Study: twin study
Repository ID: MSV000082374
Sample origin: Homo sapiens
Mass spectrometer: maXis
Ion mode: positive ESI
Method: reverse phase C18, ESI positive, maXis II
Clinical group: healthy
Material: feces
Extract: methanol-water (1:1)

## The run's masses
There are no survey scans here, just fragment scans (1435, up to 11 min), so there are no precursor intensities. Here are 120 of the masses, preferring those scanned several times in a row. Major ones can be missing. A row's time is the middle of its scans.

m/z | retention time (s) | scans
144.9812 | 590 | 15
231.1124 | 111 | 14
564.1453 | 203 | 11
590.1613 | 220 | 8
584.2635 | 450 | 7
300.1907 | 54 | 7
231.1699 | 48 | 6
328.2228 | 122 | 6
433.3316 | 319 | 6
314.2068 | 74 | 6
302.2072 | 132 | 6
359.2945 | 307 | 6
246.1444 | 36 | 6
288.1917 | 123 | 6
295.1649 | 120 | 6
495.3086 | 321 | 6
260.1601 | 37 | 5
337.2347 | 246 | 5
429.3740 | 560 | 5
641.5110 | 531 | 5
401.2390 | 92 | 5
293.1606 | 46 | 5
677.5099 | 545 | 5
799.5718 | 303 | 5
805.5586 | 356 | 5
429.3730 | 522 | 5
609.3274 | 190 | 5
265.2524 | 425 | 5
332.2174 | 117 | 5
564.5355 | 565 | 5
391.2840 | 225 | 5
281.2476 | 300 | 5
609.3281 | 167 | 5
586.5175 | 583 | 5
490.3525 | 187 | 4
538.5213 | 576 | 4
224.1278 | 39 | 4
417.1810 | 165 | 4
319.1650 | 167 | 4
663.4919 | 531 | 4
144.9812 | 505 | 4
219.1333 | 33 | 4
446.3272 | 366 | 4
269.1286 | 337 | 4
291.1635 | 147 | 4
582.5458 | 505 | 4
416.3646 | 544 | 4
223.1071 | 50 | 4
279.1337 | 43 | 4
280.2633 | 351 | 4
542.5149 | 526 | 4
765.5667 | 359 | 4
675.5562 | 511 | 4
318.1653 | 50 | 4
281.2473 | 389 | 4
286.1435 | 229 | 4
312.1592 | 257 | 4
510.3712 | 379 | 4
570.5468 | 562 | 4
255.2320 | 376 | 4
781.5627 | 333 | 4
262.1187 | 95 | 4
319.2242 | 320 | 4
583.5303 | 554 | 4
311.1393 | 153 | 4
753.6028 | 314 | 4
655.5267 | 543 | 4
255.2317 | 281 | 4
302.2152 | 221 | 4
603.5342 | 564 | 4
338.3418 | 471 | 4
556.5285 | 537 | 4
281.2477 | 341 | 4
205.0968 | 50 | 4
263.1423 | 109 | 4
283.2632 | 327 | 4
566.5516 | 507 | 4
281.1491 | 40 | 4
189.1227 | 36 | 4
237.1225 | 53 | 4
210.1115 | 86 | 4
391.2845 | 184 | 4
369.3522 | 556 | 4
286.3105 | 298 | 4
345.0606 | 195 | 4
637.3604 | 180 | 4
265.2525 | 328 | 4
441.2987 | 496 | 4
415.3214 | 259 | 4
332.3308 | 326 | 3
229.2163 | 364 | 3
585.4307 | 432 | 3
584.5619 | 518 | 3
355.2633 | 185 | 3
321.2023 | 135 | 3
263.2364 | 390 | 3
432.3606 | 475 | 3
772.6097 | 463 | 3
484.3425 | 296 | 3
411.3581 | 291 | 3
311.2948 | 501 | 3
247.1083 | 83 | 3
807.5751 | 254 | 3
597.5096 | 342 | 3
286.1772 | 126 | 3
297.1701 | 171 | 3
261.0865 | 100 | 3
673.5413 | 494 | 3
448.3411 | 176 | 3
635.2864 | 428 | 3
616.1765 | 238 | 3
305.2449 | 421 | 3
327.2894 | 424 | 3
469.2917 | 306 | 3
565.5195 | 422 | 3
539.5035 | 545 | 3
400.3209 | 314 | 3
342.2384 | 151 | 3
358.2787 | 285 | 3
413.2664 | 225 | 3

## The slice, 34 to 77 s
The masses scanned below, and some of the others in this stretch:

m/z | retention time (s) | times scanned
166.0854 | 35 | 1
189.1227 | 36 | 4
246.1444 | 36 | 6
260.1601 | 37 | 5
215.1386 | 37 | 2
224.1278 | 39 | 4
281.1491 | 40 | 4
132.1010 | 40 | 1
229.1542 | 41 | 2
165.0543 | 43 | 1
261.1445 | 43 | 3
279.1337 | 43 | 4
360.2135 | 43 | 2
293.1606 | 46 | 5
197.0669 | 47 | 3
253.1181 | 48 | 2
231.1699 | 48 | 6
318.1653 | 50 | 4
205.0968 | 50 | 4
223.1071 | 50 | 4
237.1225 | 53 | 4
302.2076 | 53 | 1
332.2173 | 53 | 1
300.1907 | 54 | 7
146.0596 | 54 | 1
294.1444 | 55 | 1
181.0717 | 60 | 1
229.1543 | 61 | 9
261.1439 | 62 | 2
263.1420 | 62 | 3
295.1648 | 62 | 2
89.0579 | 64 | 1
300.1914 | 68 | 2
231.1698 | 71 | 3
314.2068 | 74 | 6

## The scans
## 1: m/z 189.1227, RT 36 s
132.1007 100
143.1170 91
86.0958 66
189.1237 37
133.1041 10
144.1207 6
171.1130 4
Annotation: Likely formula C8H16N2O3 ([M+H]+, ion C8H17N2O3+). Class: Carboxylic acids and derivatives.
Candidates for C8H16N2O3 [M+H]+, with the chance of each: Gly-Ile, CCC(C)C(NC(=O)CN)C(=O)O (15%); Gly-Leu, CC(C)CC(NC(=O)CN)C(=O)O (12%); none of these (73%)
Peak assignments: 189.1237 C8H17N2O3+ (precursor); 171.1130 C8H15N2O2+ loss of H2O; 143.1170 C7H15N2O+ loss of CH2O2; 132.1007 C6H14NO2+ loss of C2H3NO; 86.0958 C5H12N+

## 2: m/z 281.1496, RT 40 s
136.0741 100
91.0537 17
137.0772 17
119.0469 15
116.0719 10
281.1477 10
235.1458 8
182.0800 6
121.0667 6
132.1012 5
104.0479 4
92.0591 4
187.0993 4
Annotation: Likely formula C14H20N2O4 ([M+H]+, ion C14H21N2O4+).

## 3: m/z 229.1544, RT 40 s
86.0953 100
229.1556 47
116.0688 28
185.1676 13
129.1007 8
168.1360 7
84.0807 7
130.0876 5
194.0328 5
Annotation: Likely formula C11H20N2O3 ([M+H]+, ion C11H21N2O3+). Class: Carboxylic acids and derivatives.
Peak assignments: 229.1556 C11H21N2O3+ (precursor); 86.0953 C5H12N+; 84.0807 C5H10N+

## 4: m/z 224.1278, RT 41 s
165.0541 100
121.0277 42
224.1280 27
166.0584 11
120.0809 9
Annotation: Likely formula C12H18NO3 ([M]+, ion C12H18NO3+). Class: Benzene and substituted derivatives.
Candidates for C12H18NO3 [M]+, with the chance of each: 4-Hydroxybenzoylcholine, C[N+](C)(C)CCOC(=O)c1ccc(O)cc1 (31%); none of these (69%)
Peak assignments: 224.1280 C12H18NO3+ (precursor); 165.0541 C9H9O3+ loss of C3H9N; 121.0277 C7H5O2+; 120.0809 C8H10N+

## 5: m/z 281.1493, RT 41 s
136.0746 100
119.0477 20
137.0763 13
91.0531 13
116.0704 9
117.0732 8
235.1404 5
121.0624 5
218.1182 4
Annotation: Tentatively Tyrosyl-Valine, CC(C)C(NC(=O)C(N)Cc1ccc(O)cc1)C(=O)O or a related isomer (C14H20N2O4, [M+H]+). Class: Carboxylic acids and derivatives.
Candidates for C14H20N2O4 [M+H]+, with the chance of each: Tyrosyl-Valine, CC(C)C(NC(=O)C(N)Cc1ccc(O)cc1)C(=O)O (37%); none of these (63%)
Peak assignments: 136.0746 C8H10NO+; 116.0704 C5H10NO2+; 91.0531 C7H7+

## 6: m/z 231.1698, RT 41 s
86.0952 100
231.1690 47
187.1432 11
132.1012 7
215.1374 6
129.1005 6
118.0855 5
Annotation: Likely ValylIsoleucine, CCC(C)C(NC(=O)C(N)C(C)C)C(=O)O or a close isomer (C11H22N2O3, [M+H]+). Class: Carboxylic acids and derivatives. A better scan would help confirm this.
Peak assignments: 231.1690 C11H23N2O3+ (precursor); 215.1374 C10H19N2O3+ loss of CH4; 187.1432 C9H19N2O2+ loss of C2H4O; 132.1012 C6H14NO2+ loss of C5H9NO; 118.0855 C5H12NO2+; 86.0952 C5H12N+

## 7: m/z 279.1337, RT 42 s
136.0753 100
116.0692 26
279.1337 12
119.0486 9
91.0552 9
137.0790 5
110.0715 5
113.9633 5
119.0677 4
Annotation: Tentatively tyrosyl-proline, NC(Cc1ccc(O)cc1)C(=O)N1CCCC1C(=O)O or a related isomer (C14H18N2O4, [M+H]+). Class: Carboxylic acids and derivatives. A better scan would help confirm this.
Candidates for C14H18N2O4 [M+H]+, with the chance of each: tyrosyl-proline, NC(Cc1ccc(O)cc1)C(=O)N1CCCC1C(=O)O (41%); none of these (59%)
Peak assignments: 279.1337 C14H19N2O4+ (precursor); 136.0753 C8H10NO+; 119.0486 C8H7O+; 116.0692 C5H10NO2+

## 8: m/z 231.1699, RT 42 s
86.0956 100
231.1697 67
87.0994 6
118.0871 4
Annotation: Likely ValylIsoleucine, CCC(C)C(NC(=O)C(N)C(C)C)C(=O)O or a close isomer (C11H22N2O3, [M+H]+). Class: Carboxylic acids and derivatives. A better scan would help confirm this.
Peak assignments: 231.1697 C11H23N2O3+ (precursor); 86.0956 C5H12N+

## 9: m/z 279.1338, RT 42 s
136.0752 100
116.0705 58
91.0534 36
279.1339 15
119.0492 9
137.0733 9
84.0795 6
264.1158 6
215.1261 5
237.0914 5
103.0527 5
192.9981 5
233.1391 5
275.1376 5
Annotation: Likely tyrosyl-proline, NC(Cc1ccc(O)cc1)C(=O)N1CCCC1C(=O)O or a close isomer (C14H18N2O4, [M+H]+). Class: Carboxylic acids and derivatives.
Peak assignments: 279.1339 C14H19N2O4+ (precursor); 136.0752 C8H10NO+; 119.0492 C8H7O+; 116.0705 C5H10NO2+; 91.0534 C7H7+; 84.0795 C5H10N+

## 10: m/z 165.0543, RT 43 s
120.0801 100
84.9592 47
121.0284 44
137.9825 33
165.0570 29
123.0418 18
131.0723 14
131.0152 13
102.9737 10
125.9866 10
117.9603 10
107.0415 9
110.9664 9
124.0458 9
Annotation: Formula: undetermined. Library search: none.

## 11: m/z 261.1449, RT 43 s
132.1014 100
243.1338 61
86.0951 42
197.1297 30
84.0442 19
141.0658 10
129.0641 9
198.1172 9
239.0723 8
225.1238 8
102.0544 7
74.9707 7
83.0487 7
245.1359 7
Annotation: Likely formula C11H20N2O5 ([M+H]+, ion C11H21N2O5+).
Candidates for C11H20N2O5 [M+H]+, with the chance of each: glutamylisoleucine, CCC(C)C(NC(=O)C(N)CCC(=O)O)C(=O)O (5%); gamma-Glu-Ile, CCC(C)C(NC(=O)CCC(N)C(=O)O)C(=O)O (5%); Glu-Leu, CC(C)CC(NC(=O)C(N)CCC(=O)O)C(=O)O (4%); none of these (86%)
Peak assignments: 243.1338 C11H19N2O4+ loss of H2O; 141.0658 C6H9N2O2+; 132.1014 C6H14NO2+; 102.0544 C4H8NO2+; 86.0951 C5H12N+; 84.0442 C4H6NO+; 83.0487 C5H7O+

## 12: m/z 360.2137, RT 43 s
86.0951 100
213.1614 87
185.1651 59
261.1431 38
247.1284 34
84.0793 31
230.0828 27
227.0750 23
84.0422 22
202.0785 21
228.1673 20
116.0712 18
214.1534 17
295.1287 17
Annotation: Composition C16H30N3O6+; not identified further. A better scan would help confirm this.

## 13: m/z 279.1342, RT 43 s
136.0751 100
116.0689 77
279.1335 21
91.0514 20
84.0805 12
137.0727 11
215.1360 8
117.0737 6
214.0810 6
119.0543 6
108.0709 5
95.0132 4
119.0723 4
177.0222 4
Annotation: Tentatively tyrosyl-proline, NC(Cc1ccc(O)cc1)C(=O)N1CCCC1C(=O)O or a related isomer (C14H18N2O4, [M+H]+). Class: Carboxylic acids and derivatives.
Candidates for C14H18N2O4 [M+H]+, with the chance of each: tyrosyl-proline, NC(Cc1ccc(O)cc1)C(=O)N1CCCC1C(=O)O (24%); none of these (76%)
Peak assignments: 279.1335 C14H19N2O4+ (precursor); 136.0751 C8H10NO+; 95.0132 C5H3O2+; 84.0805 C5H10N+

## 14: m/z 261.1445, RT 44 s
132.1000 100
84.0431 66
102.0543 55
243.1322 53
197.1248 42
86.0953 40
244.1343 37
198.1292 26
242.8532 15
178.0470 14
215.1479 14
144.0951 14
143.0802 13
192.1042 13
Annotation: Likely formula C11H20N2O5 ([M+H]+, ion C11H21N2O5+).

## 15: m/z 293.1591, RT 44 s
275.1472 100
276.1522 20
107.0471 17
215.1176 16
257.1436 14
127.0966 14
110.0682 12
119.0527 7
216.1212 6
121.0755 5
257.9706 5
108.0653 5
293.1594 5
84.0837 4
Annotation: Neutral losses: H2O to 275.1472. Low-mass fragments fit 121.0755 C7H9N2+. Ranked ion formulas (unconfirmed): C13H25O7+ 0.42. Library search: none.

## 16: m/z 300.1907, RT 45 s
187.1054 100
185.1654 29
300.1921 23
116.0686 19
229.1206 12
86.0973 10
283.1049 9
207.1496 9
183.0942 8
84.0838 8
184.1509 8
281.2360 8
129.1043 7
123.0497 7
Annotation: Best ion formula, uncertain: C14H26N3O4+. A better scan would help confirm this. Much of the strong signal is not assigned to this ion.

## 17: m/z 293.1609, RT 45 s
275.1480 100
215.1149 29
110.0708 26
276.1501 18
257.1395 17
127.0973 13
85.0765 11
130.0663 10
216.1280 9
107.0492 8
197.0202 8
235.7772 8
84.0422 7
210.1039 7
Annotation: Neutral losses: 2 H2O to 257.1395. Ranked ion formulas (unconfirmed): C14H21N4O3+ 0.63. The first would be C14H20N4O3 as [M+H]+. Under C14H21N4O3+: assigned product ions: 275.1480 C14H19N4O2+, 257.1395 C14H17N4O+, 127.0973 C5H11N4+, 110.0708 C5H8N3+, 107.0492 C7H7O+, 85.0765 C4H9N2+. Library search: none.

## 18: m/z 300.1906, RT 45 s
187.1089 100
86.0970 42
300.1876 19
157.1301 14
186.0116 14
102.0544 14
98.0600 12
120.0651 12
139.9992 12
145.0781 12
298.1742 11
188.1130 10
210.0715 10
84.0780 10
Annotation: Best ion formula, uncertain: C14H26N3O4+. A better scan would help confirm this.
Candidates for C14H25N3O4 [M+H]+, with the chance of each: Leu-Ala-Pro, CC(C)CC(N)C(=O)NC(C)C(=O)N1CCCC1C(=O)O (14%); Ile-Ala-Pro, CCC(C)C(N)C(=O)NC(C)C(=O)N1CCCC1C(=O)O (9%); Ile-Pro-Ala, CCC(C)C(N)C(=O)N1CCCC1C(=O)NC(C)C(=O)O (8%); Leu-Pro-Ala, CC(C)CC(N)C(=O)N1CCCC1C(=O)NC(C)C(=O)O (5%); none of these (64%)
Peak assignments: 300.1876 C14H26N3O4+ (precursor); 187.1089 C11H13N3+•; 120.0651 C4H10NO3+; 102.0544 C4H8NO2+; 98.0600 C5H8NO+; 86.0970 C5H12N+

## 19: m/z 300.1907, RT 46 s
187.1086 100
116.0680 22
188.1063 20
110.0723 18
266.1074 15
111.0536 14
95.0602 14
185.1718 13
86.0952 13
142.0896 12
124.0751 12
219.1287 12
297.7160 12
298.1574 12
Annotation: Best ion formula, uncertain: C14H26N3O4+. A better scan would help confirm this.

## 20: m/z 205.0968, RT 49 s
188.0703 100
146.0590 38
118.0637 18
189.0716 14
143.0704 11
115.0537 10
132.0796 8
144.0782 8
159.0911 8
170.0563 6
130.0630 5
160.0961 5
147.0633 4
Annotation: [M+H]+ of Tryptophan (C11H12N2O2); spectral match. c1ccc2c(CC(N)C(=O)O)c[nH]c2c1 The spectrum does not separate it from O=C(O)CNCc1c[nH]c2ccccc12.
Peak assignments: 188.0703 C11H10NO2+ loss of NH3; 159.0911 C10H11N2+ loss of CH2O2; 146.0590 C9H8NO+ loss of C2H5NO; 132.0796 C9H10N+ loss of C2H3NO2; 115.0537 C9H7+ loss of C2H6N2O2

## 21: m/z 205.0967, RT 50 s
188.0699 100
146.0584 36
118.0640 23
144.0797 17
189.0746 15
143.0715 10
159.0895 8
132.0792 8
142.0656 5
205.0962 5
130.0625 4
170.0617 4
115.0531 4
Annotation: Neutral formula C11H12N2O2 ([M+H]+); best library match Tryptophan, SMILES NC(Cc1c[nH]c2ccccc12)C(=O)O. The isomer O=C(O)CNCc1c[nH]c2ccccc12 fits about as well. Compound class: Indoles and derivatives.
Peak assignments: 205.0962 C11H13N2O2+ (precursor); 188.0699 C11H10NO2+ loss of NH3; 144.0797 C10H10N+ loss of CH3NO2; 142.0656 C10H8N+ loss of CH5NO2; 118.0640 C8H8N+ loss of C3H5NO2; 115.0531 C9H7+ loss of C2H6N2O2

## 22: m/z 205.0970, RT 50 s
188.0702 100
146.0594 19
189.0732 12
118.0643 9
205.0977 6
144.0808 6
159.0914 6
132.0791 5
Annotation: Neutral formula C11H12N2O2 ([M+H]+); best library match Tryptophan, SMILES NC(Cc1c[nH]c2ccccc12)C(=O)O. Ambiguous: O=C(O)CNCc1c[nH]c2ccccc12 fits too. Class: Indoles and derivatives.
Peak assignments: 205.0977 C11H13N2O2+ (precursor); 188.0702 C11H10NO2+ loss of NH3; 159.0914 C10H11N2+ loss of CH2O2; 146.0594 C9H8NO+ loss of C2H5NO; 144.0808 C10H10N+ loss of CH3NO2; 118.0643 C8H8N+ loss of C3H5NO2

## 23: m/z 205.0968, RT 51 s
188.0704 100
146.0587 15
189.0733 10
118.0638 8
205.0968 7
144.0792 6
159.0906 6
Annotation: [M+H]+, C11H12N2O2, NC(Cc1c[nH]c2ccccc12)C(=O)O, Tryptophan [level 2] Ambiguous: O=C(O)CNCc1c[nH]c2ccccc12 fits too. Belongs to Organoheterocyclic compounds > Indoles and derivatives.
Peak assignments: 205.0968 C11H13N2O2+ (precursor); 188.0704 C11H10NO2+ loss of NH3; 159.0906 C10H11N2+ loss of CH2O2; 146.0587 C9H8NO+ loss of C2H5NO; 118.0638 C8H8N+ loss of C3H5NO2

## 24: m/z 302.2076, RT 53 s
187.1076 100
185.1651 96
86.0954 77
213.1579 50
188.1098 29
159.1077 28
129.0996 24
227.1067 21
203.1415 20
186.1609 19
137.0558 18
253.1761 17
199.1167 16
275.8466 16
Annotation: Low-mass fragments fit 86.0954 C5H12N+. Formula: undetermined. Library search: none.

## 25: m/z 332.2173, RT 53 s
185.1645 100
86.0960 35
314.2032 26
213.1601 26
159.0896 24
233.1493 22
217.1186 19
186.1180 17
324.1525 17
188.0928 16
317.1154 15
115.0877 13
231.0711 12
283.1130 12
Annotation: Best ion formula, uncertain: C15H30N3O5+.

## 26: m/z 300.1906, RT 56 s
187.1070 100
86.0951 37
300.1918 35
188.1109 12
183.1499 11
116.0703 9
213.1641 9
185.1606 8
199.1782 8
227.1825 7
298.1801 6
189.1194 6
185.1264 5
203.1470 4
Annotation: Likely formula C14H25N3O4 ([M+H]+, ion C14H26N3O4+). Class: Carboxylic acids and derivatives.
Candidates for C14H25N3O4 [M+H]+, with the chance of each: Leu-Ala-Pro, CC(C)CC(N)C(=O)NC(C)C(=O)N1CCCC1C(=O)O (20%); Ile-Ala-Pro, CCC(C)C(N)C(=O)NC(C)C(=O)N1CCCC1C(=O)O (13%); Ile-Pro-Ala, CCC(C)C(N)C(=O)N1CCCC1C(=O)NC(C)C(=O)O (8%); Leu-Pro-Ala, CC(C)CC(N)C(=O)N1CCCC1C(=O)NC(C)C(=O)O (6%); none of these (53%)
Peak assignments: 300.1918 C14H26N3O4+ (precursor); 187.1070 C8H15N2O3+; 116.0703 C5H10NO2+; 86.0951 C5H12N+

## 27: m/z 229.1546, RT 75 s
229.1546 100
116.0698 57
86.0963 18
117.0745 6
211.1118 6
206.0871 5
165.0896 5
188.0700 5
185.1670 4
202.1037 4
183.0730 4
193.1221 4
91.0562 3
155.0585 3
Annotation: Likely formula C11H20N2O3 ([M+H]+, ion C11H21N2O3+). Class: Carboxylic acids and derivatives.
Candidates for C11H20N2O3 [M+H]+, with the chance of each: H-Ile-Pro-OH, CCC(C)C(N)C(=O)N1CCCC1C(=O)O (21%); Leucylproline, CC(C)CC(N)C(=O)N1CCCC1C(=O)O (3%); none of these (76%)
Peak assignments: 229.1546 C11H21N2O3+ (precursor); 165.0896 C10H13O2+; 116.0698 C5H10NO2+; 86.0963 C5H12N+

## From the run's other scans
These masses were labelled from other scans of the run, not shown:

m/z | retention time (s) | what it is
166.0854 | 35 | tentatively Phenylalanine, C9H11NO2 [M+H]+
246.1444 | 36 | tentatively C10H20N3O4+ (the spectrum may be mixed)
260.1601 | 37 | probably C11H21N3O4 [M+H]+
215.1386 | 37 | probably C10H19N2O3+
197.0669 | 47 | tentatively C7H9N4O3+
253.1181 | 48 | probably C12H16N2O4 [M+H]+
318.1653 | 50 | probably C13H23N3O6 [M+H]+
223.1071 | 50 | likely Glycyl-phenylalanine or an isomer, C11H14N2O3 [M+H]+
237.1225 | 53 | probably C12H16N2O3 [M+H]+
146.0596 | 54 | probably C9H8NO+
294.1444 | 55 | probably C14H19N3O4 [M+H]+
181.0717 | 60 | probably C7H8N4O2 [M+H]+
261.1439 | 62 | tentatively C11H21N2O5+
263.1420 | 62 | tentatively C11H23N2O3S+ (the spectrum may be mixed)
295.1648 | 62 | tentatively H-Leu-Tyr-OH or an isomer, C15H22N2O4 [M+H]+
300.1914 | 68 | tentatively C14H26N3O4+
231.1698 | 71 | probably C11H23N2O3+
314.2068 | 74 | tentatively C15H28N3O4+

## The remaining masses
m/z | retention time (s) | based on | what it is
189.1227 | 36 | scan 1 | probably C8H16N2O3 [M+H]+
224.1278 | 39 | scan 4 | probably C12H18NO3 [M]+
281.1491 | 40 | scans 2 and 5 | tentatively Tyrosyl-Valine or an isomer, C14H20N2O4 [M+H]+
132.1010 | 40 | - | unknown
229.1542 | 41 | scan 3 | probably C11H20N2O3 [M+H]+
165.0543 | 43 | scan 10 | unknown
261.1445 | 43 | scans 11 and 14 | probably C11H20N2O5 [M+H]+
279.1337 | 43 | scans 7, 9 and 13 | likely tyrosyl-proline or an isomer, C14H18N2O4 [M+H]+
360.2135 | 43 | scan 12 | probably C16H30N3O6+
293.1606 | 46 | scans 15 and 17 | unknown
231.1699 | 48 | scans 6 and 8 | likely ValylIsoleucine or an isomer, C11H22N2O3 [M+H]+
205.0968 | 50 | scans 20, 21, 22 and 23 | putatively Tryptophan or an isomer, C11H12N2O2 [M+H]+
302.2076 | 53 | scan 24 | unknown
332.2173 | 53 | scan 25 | tentatively C15H30N3O5+
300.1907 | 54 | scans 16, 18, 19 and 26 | probably C14H25N3O4 [M+H]+
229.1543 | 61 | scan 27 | probably C11H20N2O3 [M+H]+
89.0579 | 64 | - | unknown